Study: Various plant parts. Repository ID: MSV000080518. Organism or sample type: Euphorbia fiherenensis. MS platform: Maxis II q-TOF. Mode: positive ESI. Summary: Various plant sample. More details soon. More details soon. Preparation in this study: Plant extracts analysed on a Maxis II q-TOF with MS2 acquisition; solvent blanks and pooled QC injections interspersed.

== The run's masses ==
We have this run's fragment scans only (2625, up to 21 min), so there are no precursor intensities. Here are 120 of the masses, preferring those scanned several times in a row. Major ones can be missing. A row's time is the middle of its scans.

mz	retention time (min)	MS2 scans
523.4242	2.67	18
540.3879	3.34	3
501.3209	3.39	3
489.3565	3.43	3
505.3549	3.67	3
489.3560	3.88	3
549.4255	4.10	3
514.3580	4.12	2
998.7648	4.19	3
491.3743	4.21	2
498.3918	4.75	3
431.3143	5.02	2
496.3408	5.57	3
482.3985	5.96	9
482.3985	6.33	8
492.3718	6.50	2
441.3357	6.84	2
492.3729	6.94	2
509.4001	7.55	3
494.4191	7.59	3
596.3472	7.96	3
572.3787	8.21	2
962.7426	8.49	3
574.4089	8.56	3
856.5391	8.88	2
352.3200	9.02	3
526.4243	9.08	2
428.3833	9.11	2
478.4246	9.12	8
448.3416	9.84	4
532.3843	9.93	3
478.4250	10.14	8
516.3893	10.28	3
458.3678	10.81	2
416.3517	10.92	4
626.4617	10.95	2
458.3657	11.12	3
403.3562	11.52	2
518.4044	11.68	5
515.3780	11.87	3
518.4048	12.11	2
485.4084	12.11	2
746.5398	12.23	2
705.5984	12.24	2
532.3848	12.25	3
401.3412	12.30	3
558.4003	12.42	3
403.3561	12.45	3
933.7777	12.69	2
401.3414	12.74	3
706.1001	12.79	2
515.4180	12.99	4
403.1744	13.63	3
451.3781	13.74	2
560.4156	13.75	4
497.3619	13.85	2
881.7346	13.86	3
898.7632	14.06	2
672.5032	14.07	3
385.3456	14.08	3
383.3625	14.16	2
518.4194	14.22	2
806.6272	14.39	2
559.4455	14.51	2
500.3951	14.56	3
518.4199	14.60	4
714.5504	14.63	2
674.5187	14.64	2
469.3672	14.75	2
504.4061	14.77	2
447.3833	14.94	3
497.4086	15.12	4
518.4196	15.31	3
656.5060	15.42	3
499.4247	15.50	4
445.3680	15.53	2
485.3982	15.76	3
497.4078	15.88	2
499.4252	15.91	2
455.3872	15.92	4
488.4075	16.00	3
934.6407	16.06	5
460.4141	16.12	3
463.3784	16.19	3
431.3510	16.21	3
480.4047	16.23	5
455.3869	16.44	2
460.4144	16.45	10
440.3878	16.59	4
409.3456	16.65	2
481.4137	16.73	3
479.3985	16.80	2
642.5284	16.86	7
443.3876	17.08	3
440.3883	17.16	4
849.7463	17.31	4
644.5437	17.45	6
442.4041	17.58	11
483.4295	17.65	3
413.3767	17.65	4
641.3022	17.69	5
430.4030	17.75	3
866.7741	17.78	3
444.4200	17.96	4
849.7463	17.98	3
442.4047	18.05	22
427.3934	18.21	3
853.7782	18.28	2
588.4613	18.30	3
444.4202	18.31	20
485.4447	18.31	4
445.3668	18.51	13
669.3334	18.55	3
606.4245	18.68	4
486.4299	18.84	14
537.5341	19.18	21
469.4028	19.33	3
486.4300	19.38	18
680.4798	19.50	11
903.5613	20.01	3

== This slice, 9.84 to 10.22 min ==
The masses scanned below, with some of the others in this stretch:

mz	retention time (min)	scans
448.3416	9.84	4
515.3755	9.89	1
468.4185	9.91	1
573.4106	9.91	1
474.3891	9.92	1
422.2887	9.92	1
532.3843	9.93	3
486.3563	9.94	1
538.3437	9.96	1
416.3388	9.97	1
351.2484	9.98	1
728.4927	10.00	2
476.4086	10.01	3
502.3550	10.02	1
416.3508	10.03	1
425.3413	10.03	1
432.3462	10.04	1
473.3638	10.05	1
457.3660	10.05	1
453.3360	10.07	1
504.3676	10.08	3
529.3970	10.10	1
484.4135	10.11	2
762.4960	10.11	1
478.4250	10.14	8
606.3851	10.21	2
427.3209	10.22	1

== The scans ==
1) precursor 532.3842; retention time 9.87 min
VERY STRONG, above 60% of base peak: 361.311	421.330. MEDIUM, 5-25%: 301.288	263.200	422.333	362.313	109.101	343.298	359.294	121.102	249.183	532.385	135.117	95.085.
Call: C28H54NO8+; most likely C28H50O8 as [M+NH4]+. No structure assigned.

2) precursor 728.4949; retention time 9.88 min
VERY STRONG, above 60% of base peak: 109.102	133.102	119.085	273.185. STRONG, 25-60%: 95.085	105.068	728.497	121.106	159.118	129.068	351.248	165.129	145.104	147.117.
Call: Tentative composition C39H70NO11+. Confidence 0.73.

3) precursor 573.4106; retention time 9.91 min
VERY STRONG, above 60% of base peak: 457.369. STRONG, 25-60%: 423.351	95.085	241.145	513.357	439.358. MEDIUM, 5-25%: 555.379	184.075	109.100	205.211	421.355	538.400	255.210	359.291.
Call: Ion formula C30H57N2O8+; adduct and structure open. Another ion of the same compound would help confirm this. Confidence 0.93.

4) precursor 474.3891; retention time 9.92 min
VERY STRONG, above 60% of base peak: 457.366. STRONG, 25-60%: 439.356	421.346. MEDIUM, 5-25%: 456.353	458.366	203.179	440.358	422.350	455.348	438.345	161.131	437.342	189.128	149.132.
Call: C30H52NO3+; most likely C30H48O3 as [M+NH4]+. No structure assigned. Confidence 0.94.

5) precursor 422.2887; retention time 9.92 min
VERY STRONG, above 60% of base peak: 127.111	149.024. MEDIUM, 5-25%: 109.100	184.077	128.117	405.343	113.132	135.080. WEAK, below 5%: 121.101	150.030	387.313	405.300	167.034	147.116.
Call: Tentative composition C24H40NO5+. Confidence 0.86.

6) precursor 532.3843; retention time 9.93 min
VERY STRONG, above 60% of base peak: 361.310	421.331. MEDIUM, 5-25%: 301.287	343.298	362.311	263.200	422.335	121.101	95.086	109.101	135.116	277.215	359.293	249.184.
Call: C28H54NO8+; most likely C28H50O8 as [M+NH4]+. No structure assigned. Confidence 0.93.

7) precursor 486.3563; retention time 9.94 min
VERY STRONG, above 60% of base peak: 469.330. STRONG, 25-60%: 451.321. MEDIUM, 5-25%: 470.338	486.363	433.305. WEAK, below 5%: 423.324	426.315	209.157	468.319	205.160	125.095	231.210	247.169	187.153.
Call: C30H48NO4+; most likely C30H44O4 as [M+NH4]+. No structure assigned. Confidence 0.91.

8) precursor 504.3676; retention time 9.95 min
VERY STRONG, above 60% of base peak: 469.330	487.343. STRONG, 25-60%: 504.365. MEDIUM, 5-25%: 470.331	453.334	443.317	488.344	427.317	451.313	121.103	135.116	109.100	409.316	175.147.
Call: C30H50NO5+; most likely C30H46O5 as [M+NH4]+. No structure assigned. Confidence 0.91.

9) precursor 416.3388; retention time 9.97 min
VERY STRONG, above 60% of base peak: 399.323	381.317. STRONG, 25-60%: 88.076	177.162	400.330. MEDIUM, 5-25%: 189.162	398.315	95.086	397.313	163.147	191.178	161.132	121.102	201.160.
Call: Low-mass fragments fit 88.076 C4H10NO+.

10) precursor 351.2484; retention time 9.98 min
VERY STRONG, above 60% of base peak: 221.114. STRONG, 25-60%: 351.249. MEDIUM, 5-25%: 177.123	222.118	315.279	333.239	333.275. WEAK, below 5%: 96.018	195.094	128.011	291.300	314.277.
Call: Candidate ion formulas, none certain: C16H35N2O6+, score 0.21.

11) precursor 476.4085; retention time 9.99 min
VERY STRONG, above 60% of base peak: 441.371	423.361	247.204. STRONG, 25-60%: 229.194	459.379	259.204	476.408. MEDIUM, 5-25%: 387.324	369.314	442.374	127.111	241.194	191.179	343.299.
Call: C30H54NO3+; most likely C30H50O3 as [M+NH4]+. No structure assigned. Confidence 0.98.

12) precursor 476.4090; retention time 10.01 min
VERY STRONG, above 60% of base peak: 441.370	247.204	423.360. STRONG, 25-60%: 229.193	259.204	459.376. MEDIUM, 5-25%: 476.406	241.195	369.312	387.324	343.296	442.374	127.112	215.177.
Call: C30H54NO3+; most likely C30H50O3 as [M+NH4]+. No structure assigned. Confidence 0.98.

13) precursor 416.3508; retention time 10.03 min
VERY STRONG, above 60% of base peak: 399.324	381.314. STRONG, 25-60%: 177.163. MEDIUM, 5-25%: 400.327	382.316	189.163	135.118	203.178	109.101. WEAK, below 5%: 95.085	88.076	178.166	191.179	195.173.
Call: C27H46NO2+; most likely C27H42O2 as [M+NH4]+. No structure assigned. Confidence 0.91.

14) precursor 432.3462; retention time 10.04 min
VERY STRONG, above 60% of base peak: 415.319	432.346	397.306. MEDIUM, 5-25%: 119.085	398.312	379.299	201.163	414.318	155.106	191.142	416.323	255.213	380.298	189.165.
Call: Ion formula C27H46NO3+; adduct and structure open. Confidence 1.00.

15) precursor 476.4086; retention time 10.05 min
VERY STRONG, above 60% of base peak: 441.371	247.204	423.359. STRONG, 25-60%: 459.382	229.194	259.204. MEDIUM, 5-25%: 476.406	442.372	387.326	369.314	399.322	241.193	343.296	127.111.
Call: Ion formula C30H54NO3+; adduct and structure open. Confidence 1.00.

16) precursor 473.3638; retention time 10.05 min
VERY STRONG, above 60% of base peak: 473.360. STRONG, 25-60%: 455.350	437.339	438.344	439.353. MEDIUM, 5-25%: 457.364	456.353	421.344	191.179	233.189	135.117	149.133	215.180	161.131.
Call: Losses from the precursor: H2O to 455.350, 2 H2O to 437.339. C30H49O4+; most likely C30H48O4 as [M+H]+. No structure assigned. This scan alone may not settle the call. Confidence 0.73.

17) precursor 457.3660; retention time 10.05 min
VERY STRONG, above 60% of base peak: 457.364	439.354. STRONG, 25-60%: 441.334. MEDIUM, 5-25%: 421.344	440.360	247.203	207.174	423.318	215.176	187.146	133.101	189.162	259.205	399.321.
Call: Losses from the precursor: H2O to 439.354, 2 H2O to 421.344. C30H49O3+; most likely C30H48O3 as [M+H]+. No structure assigned. Confidence 0.87.

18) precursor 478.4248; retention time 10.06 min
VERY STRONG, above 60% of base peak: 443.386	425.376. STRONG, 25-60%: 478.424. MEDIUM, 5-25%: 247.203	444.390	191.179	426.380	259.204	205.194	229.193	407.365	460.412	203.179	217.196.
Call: Losses from the precursor: H2O + NH3 to 443.386. [M+NH4]+ of C30H52O3; a weak lead is Cabraleadiol, CC(C)(O)C1CCC(C)(C2CCC3(C)C2CCC2C4(C)CCC(O)C(C)(C)C4CCC23C)O1 or something close to it. Confidence 0.51.
Chance of each structure for C30H52O3 [M+NH4]+:
- 0.14 Cabraleadiol, CC(C)(O)C1CCC(C)(C2CCC3(C)C2CCC2C4(C)CCC(O)C(C)(C)C4CCC23C)O1
- 0.04 C=C(CCC(O)C(C)(C)O)C1CCC2(C)C1CCC1C3(C)CCC(O)C(C)(C)C3CCC12C
- 0.03 Protopanaxadiol, CC(C)=CCCC(C)(O)C1CCC2(C)C1C(O)CC1C3(C)CCC(O)C(C)(C)C3CCC12C
- 0.79 not listed

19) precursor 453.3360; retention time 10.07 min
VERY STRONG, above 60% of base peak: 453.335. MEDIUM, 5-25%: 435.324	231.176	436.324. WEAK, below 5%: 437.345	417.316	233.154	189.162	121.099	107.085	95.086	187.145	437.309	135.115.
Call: Ion formula C30H45O3+; adduct and structure open. Confidence 0.95.
Chance of each structure for C30H44O3 [M+H]+:
- 0.06 C=C(C=O)C1CCC2(C)C(=O)CC3(C)C(CCC4C5(C)CCC(=O)C(C)(C)C5CCC43C)C12
- 0.06 CC(=CC=CC(C)C1CCC2(C)C3CCC4C(C)(C)C(=O)CCC45CC35CCC12C)C(=O)O
- 0.05 C=C(C1CC=C(C)C(=O)O1)C1CCC2(C)C1CCC1C3(C)CCC(=O)C(C)(C)C3CCC12C
- 0.03 lucialdehyde B, CC(C=O)=CCCC(C)C1CCC2(C)C3=C(CCC12C)C1(C)CCC(=O)C(C)(C)C1CC3=O
- 0.80 not listed

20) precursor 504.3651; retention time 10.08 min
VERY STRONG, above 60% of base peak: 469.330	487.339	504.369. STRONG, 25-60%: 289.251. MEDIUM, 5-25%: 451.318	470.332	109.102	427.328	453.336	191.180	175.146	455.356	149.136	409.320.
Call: C30H50NO5+; most likely C30H46O5 as [M+NH4]+. No structure assigned. Confidence 0.91.

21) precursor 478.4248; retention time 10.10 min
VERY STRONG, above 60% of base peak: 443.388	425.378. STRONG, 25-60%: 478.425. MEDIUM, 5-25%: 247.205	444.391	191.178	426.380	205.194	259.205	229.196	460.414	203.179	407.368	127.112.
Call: Losses from the precursor: H2O + NH3 to 443.388. [M+NH4]+ of C30H52O3; a weak lead is Cabraleadiol, CC(C)(O)C1CCC(C)(C2CCC3(C)C2CCC2C4(C)CCC(O)C(C)(C)C4CCC23C)O1 or something close to it. Confidence 0.51.
Chance of each structure for C30H52O3 [M+NH4]+:
- 0.14 Cabraleadiol, CC(C)(O)C1CCC(C)(C2CCC3(C)C2CCC2C4(C)CCC(O)C(C)(C)C4CCC23C)O1
- 0.04 C=C(CCC(O)C(C)(C)O)C1CCC2(C)C1CCC1C3(C)CCC(O)C(C)(C)C3CCC12C
- 0.03 Protopanaxadiol, CC(C)=CCCC(C)(O)C1CCC2(C)C1C(O)CC1C3(C)CCC(O)C(C)(C)C3CCC12C
- 0.79 not listed

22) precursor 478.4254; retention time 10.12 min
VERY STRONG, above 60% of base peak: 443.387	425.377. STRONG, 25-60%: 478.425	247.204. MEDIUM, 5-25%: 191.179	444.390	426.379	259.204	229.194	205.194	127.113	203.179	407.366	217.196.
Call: Losses from the precursor: H2O + NH3 to 443.387. [M+NH4]+ of C30H52O3; a weak lead is Cabraleadiol, CC(C)(O)C1CCC(C)(C2CCC3(C)C2CCC2C4(C)CCC(O)C(C)(C)C4CCC23C)O1 or something close to it. Confidence 0.51.
Chance of each structure for C30H52O3 [M+NH4]+:
- 0.14 Cabraleadiol, CC(C)(O)C1CCC(C)(C2CCC3(C)C2CCC2C4(C)CCC(O)C(C)(C)C4CCC23C)O1
- 0.04 C=C(CCC(O)C(C)(C)O)C1CCC2(C)C1CCC1C3(C)CCC(O)C(C)(C)C3CCC12C
- 0.03 Protopanaxadiol, CC(C)=CCCC(C)(O)C1CCC2(C)C1C(O)CC1C3(C)CCC(O)C(C)(C)C3CCC12C
- 0.79 not listed

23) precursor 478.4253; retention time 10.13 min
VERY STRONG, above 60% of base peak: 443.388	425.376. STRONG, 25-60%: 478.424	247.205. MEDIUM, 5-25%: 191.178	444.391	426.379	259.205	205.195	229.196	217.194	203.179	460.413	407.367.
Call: Losses from the precursor: H2O + NH3 to 443.388. [M+NH4]+ of C30H52O3; a weak lead is Cabraleadiol, CC(C)(O)C1CCC(C)(C2CCC3(C)C2CCC2C4(C)CCC(O)C(C)(C)C4CCC23C)O1 or something close to it. Confidence 0.51.
Chance of each structure for C30H52O3 [M+NH4]+:
- 0.14 Cabraleadiol, CC(C)(O)C1CCC(C)(C2CCC3(C)C2CCC2C4(C)CCC(O)C(C)(C)C4CCC23C)O1
- 0.04 C=C(CCC(O)C(C)(C)O)C1CCC2(C)C1CCC1C3(C)CCC(O)C(C)(C)C3CCC12C
- 0.03 Protopanaxadiol, CC(C)=CCCC(C)(O)C1CCC2(C)C1C(O)CC1C3(C)CCC(O)C(C)(C)C3CCC12C
- 0.79 not listed

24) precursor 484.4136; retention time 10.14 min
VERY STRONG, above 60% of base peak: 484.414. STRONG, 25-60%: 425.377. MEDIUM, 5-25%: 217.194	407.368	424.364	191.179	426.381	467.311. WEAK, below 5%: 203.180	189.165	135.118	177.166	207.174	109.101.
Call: Tentative composition C32H54NO2+. Confidence 0.66.

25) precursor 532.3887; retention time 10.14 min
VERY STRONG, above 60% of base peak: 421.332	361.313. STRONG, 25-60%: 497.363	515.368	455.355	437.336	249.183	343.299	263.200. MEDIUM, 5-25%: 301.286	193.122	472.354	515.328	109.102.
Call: Low-mass fragments fit 109.102 C8H13+.

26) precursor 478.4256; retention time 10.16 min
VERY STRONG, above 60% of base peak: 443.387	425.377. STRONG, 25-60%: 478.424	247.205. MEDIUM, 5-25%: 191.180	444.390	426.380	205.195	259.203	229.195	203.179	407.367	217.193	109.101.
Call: Losses from the precursor: H2O + NH3 to 443.387. [M+NH4]+ of C30H52O3; a weak lead is Cabraleadiol, CC(C)(O)C1CCC(C)(C2CCC3(C)C2CCC2C4(C)CCC(O)C(C)(C)C4CCC23C)O1 or something close to it. Confidence 0.51.
Chance of each structure for C30H52O3 [M+NH4]+:
- 0.14 Cabraleadiol, CC(C)(O)C1CCC(C)(C2CCC3(C)C2CCC2C4(C)CCC(O)C(C)(C)C4CCC23C)O1
- 0.04 C=C(CCC(O)C(C)(C)O)C1CCC2(C)C1CCC1C3(C)CCC(O)C(C)(C)C3CCC12C
- 0.03 Protopanaxadiol, CC(C)=CCCC(C)(O)C1CCC2(C)C1C(O)CC1C3(C)CCC(O)C(C)(C)C3CCC12C
- 0.79 not listed

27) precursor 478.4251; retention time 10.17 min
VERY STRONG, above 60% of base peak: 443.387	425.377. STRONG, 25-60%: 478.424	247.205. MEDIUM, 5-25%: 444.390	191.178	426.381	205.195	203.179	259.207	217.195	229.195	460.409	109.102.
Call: Losses from the precursor: H2O + NH3 to 443.387. [M+NH4]+ of C30H52O3; a weak lead is Cabraleadiol, CC(C)(O)C1CCC(C)(C2CCC3(C)C2CCC2C4(C)CCC(O)C(C)(C)C4CCC23C)O1 or something close to it. Confidence 0.51.
Chance of each structure for C30H52O3 [M+NH4]+:
- 0.14 Cabraleadiol, CC(C)(O)C1CCC(C)(C2CCC3(C)C2CCC2C4(C)CCC(O)C(C)(C)C4CCC23C)O1
- 0.04 C=C(CCC(O)C(C)(C)O)C1CCC2(C)C1CCC1C3(C)CCC(O)C(C)(C)C3CCC12C
- 0.03 Protopanaxadiol, CC(C)=CCCC(C)(O)C1CCC2(C)C1C(O)CC1C3(C)CCC(O)C(C)(C)C3CCC12C
- 0.79 not listed

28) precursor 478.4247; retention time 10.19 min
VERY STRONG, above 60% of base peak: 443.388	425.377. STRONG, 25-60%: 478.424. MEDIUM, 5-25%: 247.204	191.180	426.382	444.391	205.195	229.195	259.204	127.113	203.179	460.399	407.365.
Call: Losses from the precursor: H2O + NH3 to 443.388. [M+NH4]+ of C30H52O3; a weak lead is Cabraleadiol, CC(C)(O)C1CCC(C)(C2CCC3(C)C2CCC2C4(C)CCC(O)C(C)(C)C4CCC23C)O1 or something close to it. Confidence 0.51.
Chance of each structure for C30H52O3 [M+NH4]+:
- 0.14 Cabraleadiol, CC(C)(O)C1CCC(C)(C2CCC3(C)C2CCC2C4(C)CCC(O)C(C)(C)C4CCC23C)O1
- 0.04 C=C(CCC(O)C(C)(C)O)C1CCC2(C)C1CCC1C3(C)CCC(O)C(C)(C)C3CCC12C
- 0.03 Protopanaxadiol, CC(C)=CCCC(C)(O)C1CCC2(C)C1C(O)CC1C3(C)CCC(O)C(C)(C)C3CCC12C
- 0.79 not listed

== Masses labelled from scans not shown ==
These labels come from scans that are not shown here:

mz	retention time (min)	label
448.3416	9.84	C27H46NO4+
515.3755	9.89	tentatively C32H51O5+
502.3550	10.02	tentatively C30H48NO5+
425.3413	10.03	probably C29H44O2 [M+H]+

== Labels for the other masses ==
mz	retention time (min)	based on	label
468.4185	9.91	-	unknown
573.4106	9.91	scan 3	probably C30H57N2O8+
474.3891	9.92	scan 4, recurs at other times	probably C30H48O3 [M+NH4]+ (perhaps background, or a peak's tail)
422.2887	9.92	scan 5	tentatively C24H40NO5+
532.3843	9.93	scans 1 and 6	probably C28H50O8 [M+NH4]+
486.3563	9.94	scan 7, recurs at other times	probably C30H44O4 [M+NH4]+ (perhaps background, or a peak's tail)
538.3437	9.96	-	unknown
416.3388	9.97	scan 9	unknown
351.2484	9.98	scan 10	unknown
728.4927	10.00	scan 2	tentatively C39H70NO11+
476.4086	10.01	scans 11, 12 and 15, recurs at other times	probably C30H50O3 [M+NH4]+ (perhaps background, or a peak's tail)
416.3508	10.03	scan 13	probably C27H42O2 [M+NH4]+
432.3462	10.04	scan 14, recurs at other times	C27H46NO3+ (perhaps background, or a peak's tail)
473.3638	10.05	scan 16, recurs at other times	probably C30H48O4 [M+H]+ (perhaps background, or a peak's tail)
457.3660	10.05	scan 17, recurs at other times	probably C30H48O3 [M+H]+ (perhaps background, or a peak's tail)
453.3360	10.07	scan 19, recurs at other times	C30H45O3+ (perhaps background, or a peak's tail)
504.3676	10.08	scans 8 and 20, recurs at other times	probably C30H46O5 [M+NH4]+ (perhaps background, or a peak's tail)
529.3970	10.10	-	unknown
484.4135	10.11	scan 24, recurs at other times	tentatively C32H54NO2+ (perhaps background, or a peak's tail)
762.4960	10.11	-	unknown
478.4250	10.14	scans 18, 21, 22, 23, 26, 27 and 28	tentatively Cabraleadiol or an isomer, C30H52O3 [M+NH4]+
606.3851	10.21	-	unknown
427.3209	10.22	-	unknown